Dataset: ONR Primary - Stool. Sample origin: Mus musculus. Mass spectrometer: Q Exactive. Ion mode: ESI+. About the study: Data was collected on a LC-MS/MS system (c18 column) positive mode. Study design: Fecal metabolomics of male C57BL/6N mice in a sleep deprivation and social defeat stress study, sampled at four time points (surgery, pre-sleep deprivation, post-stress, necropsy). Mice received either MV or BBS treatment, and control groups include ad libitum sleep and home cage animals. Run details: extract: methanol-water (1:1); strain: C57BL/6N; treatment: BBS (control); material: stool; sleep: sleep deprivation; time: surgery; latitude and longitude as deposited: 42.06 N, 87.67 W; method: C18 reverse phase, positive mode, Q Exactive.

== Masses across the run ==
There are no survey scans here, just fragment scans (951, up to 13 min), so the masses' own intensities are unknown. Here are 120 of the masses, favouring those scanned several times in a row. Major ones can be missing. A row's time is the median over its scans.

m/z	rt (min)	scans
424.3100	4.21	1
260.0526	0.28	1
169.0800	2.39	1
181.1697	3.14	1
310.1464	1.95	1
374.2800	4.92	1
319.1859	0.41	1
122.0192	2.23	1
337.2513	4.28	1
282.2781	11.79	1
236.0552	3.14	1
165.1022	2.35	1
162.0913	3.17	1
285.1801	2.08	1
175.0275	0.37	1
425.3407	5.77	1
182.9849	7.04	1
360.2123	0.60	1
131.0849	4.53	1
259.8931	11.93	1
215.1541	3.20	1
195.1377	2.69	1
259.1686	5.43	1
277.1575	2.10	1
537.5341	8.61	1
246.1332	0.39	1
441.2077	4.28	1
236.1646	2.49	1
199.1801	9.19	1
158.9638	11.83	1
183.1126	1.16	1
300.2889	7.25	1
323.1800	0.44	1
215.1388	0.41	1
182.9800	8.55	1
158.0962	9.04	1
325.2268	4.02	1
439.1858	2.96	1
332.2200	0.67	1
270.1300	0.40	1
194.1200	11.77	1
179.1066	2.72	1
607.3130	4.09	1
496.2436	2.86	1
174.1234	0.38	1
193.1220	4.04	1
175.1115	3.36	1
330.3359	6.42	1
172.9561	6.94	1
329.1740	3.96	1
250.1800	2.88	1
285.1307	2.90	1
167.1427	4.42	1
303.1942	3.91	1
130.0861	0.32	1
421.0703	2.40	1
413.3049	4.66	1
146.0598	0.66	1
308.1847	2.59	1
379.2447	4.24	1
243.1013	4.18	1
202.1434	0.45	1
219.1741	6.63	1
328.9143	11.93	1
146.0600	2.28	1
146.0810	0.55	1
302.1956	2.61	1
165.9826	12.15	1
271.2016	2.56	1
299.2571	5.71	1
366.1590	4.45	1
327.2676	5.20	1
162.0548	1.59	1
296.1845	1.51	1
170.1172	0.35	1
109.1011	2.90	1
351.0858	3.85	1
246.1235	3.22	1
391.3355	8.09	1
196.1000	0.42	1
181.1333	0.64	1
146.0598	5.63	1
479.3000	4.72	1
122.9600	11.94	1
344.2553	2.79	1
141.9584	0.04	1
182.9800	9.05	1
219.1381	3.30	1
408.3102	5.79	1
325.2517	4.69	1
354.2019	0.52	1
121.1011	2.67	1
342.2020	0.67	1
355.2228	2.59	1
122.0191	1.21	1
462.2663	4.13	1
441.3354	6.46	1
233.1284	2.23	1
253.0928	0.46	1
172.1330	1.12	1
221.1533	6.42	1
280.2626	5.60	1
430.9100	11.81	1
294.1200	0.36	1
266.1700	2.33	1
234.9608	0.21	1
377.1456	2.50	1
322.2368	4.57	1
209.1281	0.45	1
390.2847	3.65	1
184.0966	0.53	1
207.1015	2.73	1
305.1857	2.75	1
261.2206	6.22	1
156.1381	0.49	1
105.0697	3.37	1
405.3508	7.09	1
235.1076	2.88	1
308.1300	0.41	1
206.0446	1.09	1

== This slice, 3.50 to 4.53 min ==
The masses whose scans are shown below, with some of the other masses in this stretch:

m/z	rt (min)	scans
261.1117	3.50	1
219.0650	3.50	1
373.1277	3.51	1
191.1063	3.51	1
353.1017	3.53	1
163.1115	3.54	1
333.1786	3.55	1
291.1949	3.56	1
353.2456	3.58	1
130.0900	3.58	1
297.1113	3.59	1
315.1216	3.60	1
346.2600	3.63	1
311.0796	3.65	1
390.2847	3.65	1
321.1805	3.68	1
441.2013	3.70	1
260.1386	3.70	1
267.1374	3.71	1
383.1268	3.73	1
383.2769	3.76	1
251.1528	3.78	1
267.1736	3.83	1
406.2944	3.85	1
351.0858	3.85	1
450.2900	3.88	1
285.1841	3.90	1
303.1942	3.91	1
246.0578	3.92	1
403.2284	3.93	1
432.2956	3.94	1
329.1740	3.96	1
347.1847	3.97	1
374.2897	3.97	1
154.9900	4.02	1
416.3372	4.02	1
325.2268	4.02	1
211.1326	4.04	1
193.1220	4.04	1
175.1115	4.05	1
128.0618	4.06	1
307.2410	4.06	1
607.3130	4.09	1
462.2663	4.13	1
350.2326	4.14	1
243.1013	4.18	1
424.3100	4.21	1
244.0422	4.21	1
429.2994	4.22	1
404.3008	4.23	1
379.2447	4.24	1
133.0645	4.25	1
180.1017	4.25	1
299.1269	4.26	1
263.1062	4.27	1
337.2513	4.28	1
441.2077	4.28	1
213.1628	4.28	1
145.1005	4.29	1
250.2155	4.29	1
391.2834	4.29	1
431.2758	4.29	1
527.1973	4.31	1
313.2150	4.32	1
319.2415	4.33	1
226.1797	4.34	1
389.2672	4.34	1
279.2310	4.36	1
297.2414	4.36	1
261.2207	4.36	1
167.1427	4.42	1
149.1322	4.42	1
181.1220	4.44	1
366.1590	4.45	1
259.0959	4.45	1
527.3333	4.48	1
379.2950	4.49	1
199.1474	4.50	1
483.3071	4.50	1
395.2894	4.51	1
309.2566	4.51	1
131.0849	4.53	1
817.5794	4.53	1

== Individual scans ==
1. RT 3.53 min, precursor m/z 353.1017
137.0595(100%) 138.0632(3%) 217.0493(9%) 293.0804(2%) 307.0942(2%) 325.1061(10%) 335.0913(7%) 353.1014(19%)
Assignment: Ion formula C20H17O6+; adduct and structure open. (p = 0.98).
Assigned peaks: m/z 137.0595 C8H9O2+ | m/z 217.0493 C12H9O4+ | m/z 325.1061 C19H17O5+ (loss of CO) | m/z 335.0913 C20H15O5+ (loss of H2O) | m/z 353.1014 precursor

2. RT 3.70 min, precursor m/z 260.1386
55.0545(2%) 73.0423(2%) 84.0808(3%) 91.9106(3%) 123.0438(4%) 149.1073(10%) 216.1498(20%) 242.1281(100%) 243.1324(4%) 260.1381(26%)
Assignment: C14H18N3O2+; most likely C14H17N3O2 as [M+H]+. No structure assigned. (p = 0.70).
Assigned peaks: m/z 123.0438 C7H7O2+ | m/z 149.1073 C9H13N2+ | m/z 216.1498 C13H18N3+ (loss of CO2) | m/z 242.1281 C14H16N3O+ (loss of H2O) | m/z 260.1381 precursor

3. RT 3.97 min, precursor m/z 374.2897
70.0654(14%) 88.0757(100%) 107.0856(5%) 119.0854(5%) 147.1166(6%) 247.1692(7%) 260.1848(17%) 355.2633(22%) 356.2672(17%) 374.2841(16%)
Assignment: C20H40NO5+; most likely C20H39NO5 as [M+H]+. No structure assigned. A better scan would help confirm this. (p = 0.79).
Assigned peaks: m/z 70.0654 C4H8N+ | m/z 88.0757 C4H10NO+ | m/z 107.0856 C8H11+ | m/z 119.0854 C9H11+ | m/z 147.1166 C11H15+ | m/z 260.1848 C13H26NO4+

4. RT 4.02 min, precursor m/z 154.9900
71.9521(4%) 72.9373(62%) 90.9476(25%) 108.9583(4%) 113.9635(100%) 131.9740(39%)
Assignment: Likely inorganic or metal-containing ion. (p = 0.80)

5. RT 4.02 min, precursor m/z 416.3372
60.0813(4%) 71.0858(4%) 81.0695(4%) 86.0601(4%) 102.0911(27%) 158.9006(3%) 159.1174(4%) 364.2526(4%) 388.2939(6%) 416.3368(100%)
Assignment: Best ion formula, uncertain: C23H46NO5+. A better scan would help confirm this. (p = 0.80).
Assigned peaks: m/z 60.0813 C3H10N+ | m/z 71.0858 C5H11+ | m/z 81.0695 C6H9+ | m/z 86.0601 C4H8NO+ | m/z 102.0911 C5H12NO+ | m/z 159.1174 C12H15+ | m/z 416.3368 precursor

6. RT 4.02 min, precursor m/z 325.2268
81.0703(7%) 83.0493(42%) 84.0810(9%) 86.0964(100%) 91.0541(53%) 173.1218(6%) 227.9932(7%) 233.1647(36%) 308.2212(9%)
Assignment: Ion formula C21H29N2O+; adduct and structure open. (p = 1.00). Likely class: Carboxylic acids and derivatives.
Assigned peaks: m/z 81.0703 C6H9+ | m/z 83.0493 C5H7O+ | m/z 84.0810 C5H10N+ | m/z 86.0964 C5H12N+ | m/z 91.0541 C7H7+ | m/z 233.1647 C14H21N2O+ (loss of C7H8)

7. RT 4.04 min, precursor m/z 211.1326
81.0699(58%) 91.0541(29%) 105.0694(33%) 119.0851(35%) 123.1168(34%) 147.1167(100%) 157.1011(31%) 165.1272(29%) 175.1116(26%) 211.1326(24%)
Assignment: A weak lead: FA 12:2;O2, C12H20O4, [M+H-H2O]+. (p = 0.50).
Assigned peaks: m/z 81.0699 C6H9+ | m/z 91.0541 C7H7+ | m/z 105.0694 C8H9+ | m/z 119.0851 C9H11+ (loss of C3H8O3) | m/z 123.1168 C9H15+ (loss of C3H4O3) | m/z 147.1167 C11H15+ (loss of CH2O2 + H2O) | m/z 157.1011 C12H13+ (loss of 3 H2O) | m/z 165.1272 C11H17O+ (loss of CH2O2) | m/z 175.1116 C12H15O+ (loss of 2 H2O) | m/z 211.1326 precursor

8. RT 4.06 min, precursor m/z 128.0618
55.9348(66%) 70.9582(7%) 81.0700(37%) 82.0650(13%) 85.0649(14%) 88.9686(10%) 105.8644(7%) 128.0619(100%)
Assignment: Likely inorganic or metal-containing ion. A better scan would help confirm this. (p = 0.78)

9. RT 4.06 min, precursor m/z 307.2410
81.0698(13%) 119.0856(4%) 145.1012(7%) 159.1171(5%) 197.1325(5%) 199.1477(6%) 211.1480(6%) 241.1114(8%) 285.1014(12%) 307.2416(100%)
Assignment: Small ions: 159.1171 C12H15+, 145.1012 C11H13+, 119.0856 C9H11+, 81.0698 C6H9+. No confident formula. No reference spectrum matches.

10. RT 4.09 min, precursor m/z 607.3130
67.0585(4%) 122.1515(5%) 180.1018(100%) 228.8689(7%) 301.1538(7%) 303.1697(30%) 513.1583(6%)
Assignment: C33H43N4O7+; most likely C33H42N4O7 as [M+H]+. No structure assigned. (p = 0.71).
Assigned peaks: m/z 180.1018 C10H14NO2+ | m/z 301.1538 C17H21N2O3+ | m/z 303.1697 C17H23N2O3+

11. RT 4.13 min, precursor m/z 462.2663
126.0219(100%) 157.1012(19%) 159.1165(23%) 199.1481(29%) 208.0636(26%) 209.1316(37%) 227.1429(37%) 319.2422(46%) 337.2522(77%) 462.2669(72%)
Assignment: Best ion formula, uncertain: C26H40NO4S+. (p = 0.64).
Assigned peaks: m/z 126.0219 C2H8NO3S+ | m/z 157.1012 C12H13+ | m/z 159.1165 C12H15+ | m/z 199.1481 C15H19+ | m/z 208.0636 C7H14NO4S+ | m/z 209.1316 C16H17+ | m/z 227.1429 C16H19O+ | m/z 319.2422 C24H31+ | m/z 337.2522 C24H33O+ | m/z 462.2669 precursor

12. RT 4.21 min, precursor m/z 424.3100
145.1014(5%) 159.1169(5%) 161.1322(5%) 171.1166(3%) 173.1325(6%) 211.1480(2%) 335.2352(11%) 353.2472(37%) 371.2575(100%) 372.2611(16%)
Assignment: Small ions: 173.1325 C13H17+, 159.1169 C12H15+. No confident formula. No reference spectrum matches.

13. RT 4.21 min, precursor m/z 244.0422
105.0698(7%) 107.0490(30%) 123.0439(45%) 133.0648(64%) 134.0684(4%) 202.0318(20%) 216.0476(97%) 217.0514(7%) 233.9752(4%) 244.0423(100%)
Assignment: Best ion formula, uncertain: C13H10NO2S+. (p = 0.78).
Assigned peaks: m/z 107.0490 C7H7O+ | m/z 123.0439 C7H7O2+ | m/z 202.0318 C11H8NOS+ (loss of C2H2O) | m/z 216.0476 C12H10NOS+ (loss of CO) | m/z 244.0423 precursor

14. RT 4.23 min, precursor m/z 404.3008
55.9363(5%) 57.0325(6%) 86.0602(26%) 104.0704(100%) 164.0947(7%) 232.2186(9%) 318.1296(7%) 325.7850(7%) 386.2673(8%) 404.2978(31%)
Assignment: A weak lead: CAR 14:0;O2, C21H41NO6, [M+H]+. A better scan would help confirm this. (p = 0.52).
Assigned peaks: m/z 57.0325 C3H5O+ | m/z 86.0602 C4H8NO+ | m/z 104.0704 C4H10NO2+ | m/z 404.2978 precursor

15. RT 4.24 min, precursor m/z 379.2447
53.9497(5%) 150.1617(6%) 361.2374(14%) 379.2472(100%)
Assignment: Best ion formula, uncertain: C20H36NaO5+. A better scan would help confirm this.

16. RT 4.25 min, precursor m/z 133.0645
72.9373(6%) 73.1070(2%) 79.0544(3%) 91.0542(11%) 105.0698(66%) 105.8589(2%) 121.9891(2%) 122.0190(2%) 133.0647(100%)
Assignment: Ion formula C9H9O+; adduct and structure open. (p = 1.00).
Assigned peaks: m/z 79.0544 C6H7+ (loss of C3H2O) | m/z 91.0542 C7H7+ (loss of C2H2O) | m/z 105.0698 C8H9+ (loss of CO) | m/z 133.0647 precursor

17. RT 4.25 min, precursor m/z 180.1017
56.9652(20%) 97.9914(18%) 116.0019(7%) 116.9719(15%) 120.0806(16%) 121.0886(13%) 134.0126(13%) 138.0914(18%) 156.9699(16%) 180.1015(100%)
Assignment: Ion formula C10H14NO2+; adduct and structure open.

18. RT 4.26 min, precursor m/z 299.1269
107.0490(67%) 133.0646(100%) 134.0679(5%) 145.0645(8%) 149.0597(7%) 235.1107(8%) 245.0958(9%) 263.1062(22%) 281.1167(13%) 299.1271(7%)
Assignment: Enterolactone, C18H18O4, [M+H]+, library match (level 2). SMILES O=C1OCC(Cc2cccc(O)c2)C1Cc1cccc(O)c1. Compound class: Lignans, neolignans and related compounds > Furanoid lignans.
Assigned peaks: m/z 107.0490 C7H7O+ from *Cc1cccc(O)c1 | m/z 133.0646 C9H9O+ | m/z 145.0645 C10H9O+ | m/z 149.0597 C9H9O2+ | m/z 235.1107 C17H15O+ (loss of CH2O2 + H2O) | m/z 245.0958 C18H13O+ (loss of 3 H2O) | m/z 263.1062 C18H15O2+ (loss of 2 H2O) | m/z 281.1167 C18H17O3+ (loss of H2O) | m/z 299.1271 precursor

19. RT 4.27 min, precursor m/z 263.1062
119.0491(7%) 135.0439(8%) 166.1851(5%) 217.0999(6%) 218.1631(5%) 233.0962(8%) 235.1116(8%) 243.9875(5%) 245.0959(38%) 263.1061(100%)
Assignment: Elutes with scan 18, and the two masses fit one molecule, C18H18O4, as [M+H]+ there and [M+H-2H2O]+ here. So this ion is probably C18H15O2+.
Assigned peaks: m/z 119.0491 C8H7O+ | m/z 135.0439 C8H7O2+ | m/z 217.0999 C17H13+ (loss of CH2O2) | m/z 233.0962 C17H13O+ (loss of CH2O) | m/z 235.1116 C17H15O+ (loss of CO) | m/z 245.0959 C18H13O+ (loss of H2O) | m/z 263.1061 precursor

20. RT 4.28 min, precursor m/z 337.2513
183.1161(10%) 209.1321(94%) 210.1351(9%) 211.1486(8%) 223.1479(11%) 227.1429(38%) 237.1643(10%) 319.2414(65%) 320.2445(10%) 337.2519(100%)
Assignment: Best ion formula, uncertain: C24H33O+. Possibly formed in the source. (p = 0.84).
Assigned peaks: m/z 183.1161 C14H15+ | m/z 209.1321 C16H17+ | m/z 211.1486 C16H19+ | m/z 223.1479 C17H19+ | m/z 227.1429 C16H19O+ | m/z 237.1643 C18H21+ | m/z 319.2414 C24H31+ (loss of H2O) | m/z 337.2519 precursor

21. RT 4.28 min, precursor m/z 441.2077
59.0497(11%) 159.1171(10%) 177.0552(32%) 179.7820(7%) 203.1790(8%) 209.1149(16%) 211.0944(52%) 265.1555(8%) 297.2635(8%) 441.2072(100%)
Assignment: C20H34NaO9+; most likely C20H34O9 as [M+Na]+. No structure assigned. A better scan would help confirm this. (p = 0.75).
Assigned peaks: m/z 59.0497 C3H7O+ | m/z 159.1171 C12H15+ | m/z 177.0552 C10H9O3+ | m/z 203.1790 C15H23+ | m/z 209.1149 C10H18NaO3+ | m/z 211.0944 C9H16NaO4+ | m/z 441.2072 precursor

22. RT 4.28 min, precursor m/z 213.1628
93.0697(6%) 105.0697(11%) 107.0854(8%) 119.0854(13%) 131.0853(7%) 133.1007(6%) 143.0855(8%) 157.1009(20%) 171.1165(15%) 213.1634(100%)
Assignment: Neutral losses: C3H6 to 171.1165, C4H8 to 157.1009. Small ions: 171.1165 C13H15+, 157.1009 C12H13+, 143.0855 C11H11+, 133.1007 C10H13+, 131.0853 C10H11+, 119.0854 C9H11+, 107.0854 C8H11+, 105.0697 C8H9+, 93.0697 C7H9+. No confident formula. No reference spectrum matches.

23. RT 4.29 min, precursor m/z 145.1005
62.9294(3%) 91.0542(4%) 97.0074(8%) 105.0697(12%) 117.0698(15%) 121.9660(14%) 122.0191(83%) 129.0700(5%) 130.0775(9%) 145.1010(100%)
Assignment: Ion formula C11H13+; adduct and structure open.

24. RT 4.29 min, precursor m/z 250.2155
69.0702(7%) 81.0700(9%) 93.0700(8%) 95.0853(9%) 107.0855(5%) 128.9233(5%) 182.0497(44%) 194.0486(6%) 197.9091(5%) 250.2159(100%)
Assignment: Ion formula C16H28NO+; adduct and structure open. A better scan would help confirm this.

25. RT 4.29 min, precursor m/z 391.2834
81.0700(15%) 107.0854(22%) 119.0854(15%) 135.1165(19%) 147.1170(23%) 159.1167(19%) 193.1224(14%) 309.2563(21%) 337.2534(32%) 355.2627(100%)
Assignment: Ion formula C24H39O4+; adduct and structure open. (p = 1.00). Likely class: Steroids and steroid derivatives.
Assigned peaks: m/z 81.0700 C6H9+ | m/z 107.0854 C8H11+ | m/z 119.0854 C9H11+ | m/z 135.1165 C10H15+ | m/z 147.1170 C11H15+ | m/z 159.1167 C12H15+ | m/z 193.1224 C12H17O2+ | m/z 309.2563 C23H33+ | m/z 337.2534 C24H33O+ (loss of 3 H2O) | m/z 355.2627 C24H35O2+ (loss of 2 H2O)

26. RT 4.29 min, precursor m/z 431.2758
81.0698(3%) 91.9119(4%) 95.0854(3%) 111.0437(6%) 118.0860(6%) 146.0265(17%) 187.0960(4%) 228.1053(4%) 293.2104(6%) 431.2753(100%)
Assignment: Best ion formula, uncertain: C24H40NaO5+. A better scan would help confirm this.

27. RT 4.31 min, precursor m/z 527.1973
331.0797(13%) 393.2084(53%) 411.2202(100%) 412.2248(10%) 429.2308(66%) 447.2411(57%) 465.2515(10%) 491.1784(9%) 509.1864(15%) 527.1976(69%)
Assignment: Neutral losses: H2O to 509.1864, SO3 to 447.2411. Candidate ion formulas, none certain: C31H31N2O4S+, score 0.10. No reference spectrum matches.

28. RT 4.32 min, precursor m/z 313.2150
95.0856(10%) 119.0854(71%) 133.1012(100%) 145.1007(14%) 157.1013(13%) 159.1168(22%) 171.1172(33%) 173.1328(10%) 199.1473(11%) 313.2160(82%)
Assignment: Ion formula C21H29O2+; adduct and structure open. (p = 0.95).
Assigned peaks: m/z 95.0856 C7H11+ | m/z 119.0854 C9H11+ | m/z 133.1012 C10H13+ | m/z 145.1007 C11H13+ | m/z 157.1013 C12H13+ | m/z 159.1168 C12H15+ | m/z 171.1172 C13H15+ | m/z 173.1328 C13H17+ | m/z 199.1473 C15H19+ | m/z 313.2160 precursor

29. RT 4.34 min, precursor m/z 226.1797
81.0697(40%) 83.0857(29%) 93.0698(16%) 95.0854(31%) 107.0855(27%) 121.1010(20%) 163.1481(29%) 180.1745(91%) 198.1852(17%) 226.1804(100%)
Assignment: Ion formula C13H24NO2+; adduct and structure open. (p = 1.00).
Assigned peaks: m/z 81.0697 C6H9+ | m/z 83.0857 C6H11+ | m/z 93.0698 C7H9+ | m/z 95.0854 C7H11+ | m/z 107.0855 C8H11+ | m/z 121.1010 C9H13+ | m/z 163.1481 C12H19+ (loss of CH5NO2) | m/z 180.1745 C12H22N+ (loss of CH2O2) | m/z 198.1852 C12H24NO+ (loss of CO) | m/z 226.1804 precursor

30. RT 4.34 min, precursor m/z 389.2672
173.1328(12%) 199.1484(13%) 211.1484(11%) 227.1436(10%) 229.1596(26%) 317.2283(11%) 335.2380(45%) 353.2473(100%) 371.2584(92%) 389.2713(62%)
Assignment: [M+H]+ of C24H36O4; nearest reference C12CC(=O)CCC1(C)C1CCC3(C)C(C(C)CCC(=O)O)CCC3C1C(=O)C2, or a close isomer.
Assigned peaks: m/z 173.1328 C13H17+ | m/z 199.1484 C15H19+ | m/z 211.1484 C16H19+ | m/z 227.1436 C16H19O+ | m/z 335.2380 C24H31O+ (loss of 3 H2O) | m/z 353.2473 C24H33O2+ (loss of 2 H2O) | m/z 371.2584 C24H35O3+ (loss of H2O) | m/z 389.2713 precursor

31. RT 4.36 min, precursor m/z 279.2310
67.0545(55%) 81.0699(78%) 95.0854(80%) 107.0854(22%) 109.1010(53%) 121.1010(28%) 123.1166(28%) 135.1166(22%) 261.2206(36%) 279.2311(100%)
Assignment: Ion formula C18H31O2+; adduct and structure open. (p = 1.00). Likely class: Fatty Acyls.
Assigned peaks: m/z 67.0545 C5H7+ | m/z 81.0699 C6H9+ | m/z 95.0854 C7H11+ | m/z 107.0854 C8H11+ | m/z 109.1010 C8H13+ | m/z 121.1010 C9H13+ | m/z 123.1166 C9H15+ | m/z 135.1166 C10H15+ | m/z 261.2206 C18H29O+ (loss of H2O) | m/z 279.2311 precursor

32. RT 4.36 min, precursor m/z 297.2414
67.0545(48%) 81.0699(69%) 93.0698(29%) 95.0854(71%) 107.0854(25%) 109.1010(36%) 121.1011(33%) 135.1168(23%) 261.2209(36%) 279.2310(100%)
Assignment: Ion formula C18H33O3+; adduct and structure open. (p = 1.00).
Assigned peaks: m/z 67.0545 C5H7+ | m/z 81.0699 C6H9+ | m/z 93.0698 C7H9+ | m/z 95.0854 C7H11+ | m/z 107.0854 C8H11+ | m/z 109.1010 C8H13+ | m/z 121.1011 C9H13+ | m/z 135.1168 C10H15+ | m/z 261.2209 C18H29O+ (loss of 2 H2O) | m/z 279.2310 C18H31O2+ (loss of H2O)

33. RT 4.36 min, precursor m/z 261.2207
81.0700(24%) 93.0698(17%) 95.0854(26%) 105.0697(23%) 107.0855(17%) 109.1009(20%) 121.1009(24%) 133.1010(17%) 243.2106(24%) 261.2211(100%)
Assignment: Ion formula C18H29O+; adduct and structure open. (p = 1.00).
Assigned peaks: m/z 81.0700 C6H9+ | m/z 93.0698 C7H9+ | m/z 95.0854 C7H11+ | m/z 105.0697 C8H9+ | m/z 107.0855 C8H11+ | m/z 109.1009 C8H13+ | m/z 121.1009 C9H13+ | m/z 133.1010 C10H13+ | m/z 243.2106 C18H27+ (loss of H2O) | m/z 261.2211 precursor

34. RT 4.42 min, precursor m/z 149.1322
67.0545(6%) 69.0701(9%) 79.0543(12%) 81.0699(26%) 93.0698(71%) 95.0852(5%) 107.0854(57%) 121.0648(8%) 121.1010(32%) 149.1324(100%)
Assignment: Ion formula C11H17+; adduct and structure open. (p = 1.00).
Assigned peaks: m/z 67.0545 C5H7+ (loss of C6H10) | m/z 69.0701 C5H9+ (loss of C6H8) | m/z 79.0543 C6H7+ (loss of C5H10) | m/z 81.0699 C6H9+ (loss of C5H8) | m/z 93.0698 C7H9+ (loss of C4H8) | m/z 95.0852 C7H11+ (loss of C4H6) | m/z 107.0854 C8H11+ (loss of C3H6) | m/z 121.1010 C9H13+ (loss of C2H4) | m/z 149.1324 precursor

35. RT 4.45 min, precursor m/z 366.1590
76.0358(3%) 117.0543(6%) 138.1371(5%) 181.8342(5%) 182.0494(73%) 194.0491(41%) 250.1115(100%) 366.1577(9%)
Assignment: C16H24N5O3S+; most likely C16H23N5O3S as [M+H]+. No structure assigned. (p = 0.94). Likely class: Purine nucleosides.
Ranked candidates for C16H23N5O3S [M+H]+: CSc1nc(NCC=C(C)C)c2ncn(C3CC(O)C(CO)O3)c2n1 (in silico) 0.19 | something else 0.81
Assigned peaks: m/z 117.0543 C5H9O3+ | m/z 182.0494 C6H8N5S+ | m/z 194.0491 C7H8N5S+ | m/z 250.1115 C11H16N5S+ | m/z 366.1577 precursor

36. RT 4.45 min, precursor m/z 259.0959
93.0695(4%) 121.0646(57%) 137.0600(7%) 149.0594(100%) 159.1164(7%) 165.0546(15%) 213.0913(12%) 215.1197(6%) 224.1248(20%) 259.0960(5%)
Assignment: Ion formula C15H15O4+; adduct and structure open. (p = 1.00). Likely class: Stilbenes.
Assigned peaks: m/z 93.0695 C7H9+ | m/z 121.0646 C8H9O+ | m/z 137.0600 C8H9O2+ | m/z 149.0594 C9H9O2+ | m/z 159.1164 C12H15+ (loss of C3O4) | m/z 165.0546 C9H9O3+ (loss of C6H6O) | m/z 213.0913 C14H13O2+ (loss of CH2O2) | m/z 259.0960 precursor

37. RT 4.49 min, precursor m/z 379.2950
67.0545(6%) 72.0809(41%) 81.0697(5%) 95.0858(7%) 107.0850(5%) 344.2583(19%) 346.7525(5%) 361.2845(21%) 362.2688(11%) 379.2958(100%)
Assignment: C22H39N2O3+; most likely C22H38N2O3 as [M+H]+. No structure assigned. (p = 0.78).
Assigned peaks: m/z 67.0545 C5H7+ | m/z 72.0809 C4H10N+ | m/z 81.0697 C6H9+ | m/z 95.0858 C7H11+ | m/z 107.0850 C8H11+ | m/z 344.2583 C22H34NO2+ (loss of H2O + NH3) | m/z 361.2845 C22H37N2O2+ (loss of H2O) | m/z 362.2688 C22H36NO3+ (loss of NH3) | m/z 379.2958 precursor

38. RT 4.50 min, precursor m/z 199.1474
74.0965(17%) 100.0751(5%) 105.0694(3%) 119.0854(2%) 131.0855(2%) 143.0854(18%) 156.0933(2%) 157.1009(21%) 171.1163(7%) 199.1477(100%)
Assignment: Ion formula C15H19+; adduct and structure open. (p = 1.00).
Assigned peaks: m/z 105.0694 C8H9+ (loss of C7H10) | m/z 119.0854 C9H11+ (loss of C6H8) | m/z 131.0855 C10H11+ (loss of C5H8) | m/z 143.0854 C11H11+ (loss of C4H8) | m/z 157.1009 C12H13+ (loss of C3H6) | m/z 171.1163 C13H15+ (loss of C2H4) | m/z 199.1477 precursor

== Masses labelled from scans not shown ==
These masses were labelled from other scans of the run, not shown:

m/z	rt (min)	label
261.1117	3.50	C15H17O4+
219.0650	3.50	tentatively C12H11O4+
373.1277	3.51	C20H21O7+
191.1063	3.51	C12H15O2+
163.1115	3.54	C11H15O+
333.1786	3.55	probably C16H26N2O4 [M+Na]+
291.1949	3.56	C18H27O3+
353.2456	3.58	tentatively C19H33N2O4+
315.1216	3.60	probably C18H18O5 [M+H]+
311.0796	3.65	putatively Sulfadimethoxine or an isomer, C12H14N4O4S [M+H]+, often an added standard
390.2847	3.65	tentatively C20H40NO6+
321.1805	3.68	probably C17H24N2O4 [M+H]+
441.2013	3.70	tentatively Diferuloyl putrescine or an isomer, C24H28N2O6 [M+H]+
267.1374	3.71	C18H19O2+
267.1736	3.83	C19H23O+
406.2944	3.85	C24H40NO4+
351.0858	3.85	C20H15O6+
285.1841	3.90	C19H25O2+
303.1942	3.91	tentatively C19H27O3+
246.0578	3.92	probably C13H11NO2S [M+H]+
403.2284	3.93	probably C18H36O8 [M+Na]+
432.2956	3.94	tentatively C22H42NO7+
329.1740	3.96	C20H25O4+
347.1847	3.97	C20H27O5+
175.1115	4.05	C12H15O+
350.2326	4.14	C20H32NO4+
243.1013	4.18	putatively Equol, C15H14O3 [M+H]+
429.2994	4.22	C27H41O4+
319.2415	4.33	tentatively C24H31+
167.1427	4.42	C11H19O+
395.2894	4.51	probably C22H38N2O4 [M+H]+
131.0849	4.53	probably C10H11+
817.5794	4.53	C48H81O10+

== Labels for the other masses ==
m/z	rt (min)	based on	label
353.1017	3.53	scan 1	C20H17O6+
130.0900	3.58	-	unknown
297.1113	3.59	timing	probably [M+H-H2O]+ of the molecule that gives 315.1216 (C18H18O5)
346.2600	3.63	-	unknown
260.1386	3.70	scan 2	probably C14H17N3O2 [M+H]+
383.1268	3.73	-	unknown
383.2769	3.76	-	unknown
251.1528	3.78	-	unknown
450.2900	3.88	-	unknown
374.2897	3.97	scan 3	probably C20H39NO5 [M+H]+
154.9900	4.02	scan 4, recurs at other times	probably an inorganic or metal-containing ion (perhaps background, or a peak's tail)
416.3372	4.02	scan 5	tentatively C23H46NO5+
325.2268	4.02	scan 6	C21H29N2O+
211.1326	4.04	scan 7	tentatively FA 12:2;O2, C12H20O4 [M+H-H2O]+
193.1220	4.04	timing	probably [M+H-2H2O]+ of the molecule that gives 211.1326 (tentatively FA 12:2;O2)
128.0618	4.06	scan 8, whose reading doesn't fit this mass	unknown
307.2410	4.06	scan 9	unknown
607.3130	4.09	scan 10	probably C33H42N4O7 [M+H]+
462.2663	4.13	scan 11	tentatively C26H40NO4S+
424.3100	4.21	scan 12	unknown
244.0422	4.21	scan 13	tentatively C13H10NO2S+
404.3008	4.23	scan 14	tentatively CAR 14:0;O2, C21H41NO6 [M+H]+
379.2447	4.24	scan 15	tentatively C20H36NaO5+
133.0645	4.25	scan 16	C9H9O+
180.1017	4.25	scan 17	probably C10H14NO2+
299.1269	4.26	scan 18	putatively Enterolactone, C18H18O4 [M+H]+
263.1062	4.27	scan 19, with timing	probably [M+H-2H2O]+ of the molecule that gives 299.1269 (putatively Enterolactone)
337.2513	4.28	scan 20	tentatively C24H33O+
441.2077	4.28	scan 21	probably C20H34O9 [M+Na]+
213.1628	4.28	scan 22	unknown
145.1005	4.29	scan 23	probably C11H13+
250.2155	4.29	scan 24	probably C16H28NO+
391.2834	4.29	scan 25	C24H39O4+
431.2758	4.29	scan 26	tentatively C24H40NaO5+
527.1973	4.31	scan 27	unknown
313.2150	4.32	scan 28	C21H29O2+
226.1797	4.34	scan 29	C13H24NO2+
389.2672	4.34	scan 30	tentatively CC(CCC(=O)O)C1CCC2C3C(=O)CC4CC(=O)CCC4(C)C3CCC12C or an isomer, C24H36O4 [M+H]+
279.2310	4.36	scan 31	C18H31O2+
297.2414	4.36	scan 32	C18H33O3+
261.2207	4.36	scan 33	C18H29O+
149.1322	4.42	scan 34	C11H17+
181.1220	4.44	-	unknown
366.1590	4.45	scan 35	probably C16H23N5O3S [M+H]+
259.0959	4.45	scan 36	C15H15O4+
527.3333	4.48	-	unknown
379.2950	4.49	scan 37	probably C22H38N2O3 [M+H]+
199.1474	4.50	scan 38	C15H19+
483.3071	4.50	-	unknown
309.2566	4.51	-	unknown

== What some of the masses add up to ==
- At 3.60 min, 2 masses probably come from one molecule, C18H18O5: 315.1216 [M+H]+ and 297.1113 [M+H-H2O]+.
- At 4.04 min, 2 masses probably come from one molecule, tentatively FA 12:2;O2 (C12H20O4): 211.1326 [M+H-H2O]+ and 193.1220 [M+H-2H2O]+.
- At 4.26 min, 2 masses probably come from one molecule, putatively Enterolactone (C18H18O4): 299.1269 [M+H]+ and 263.1062 [M+H-2H2O]+.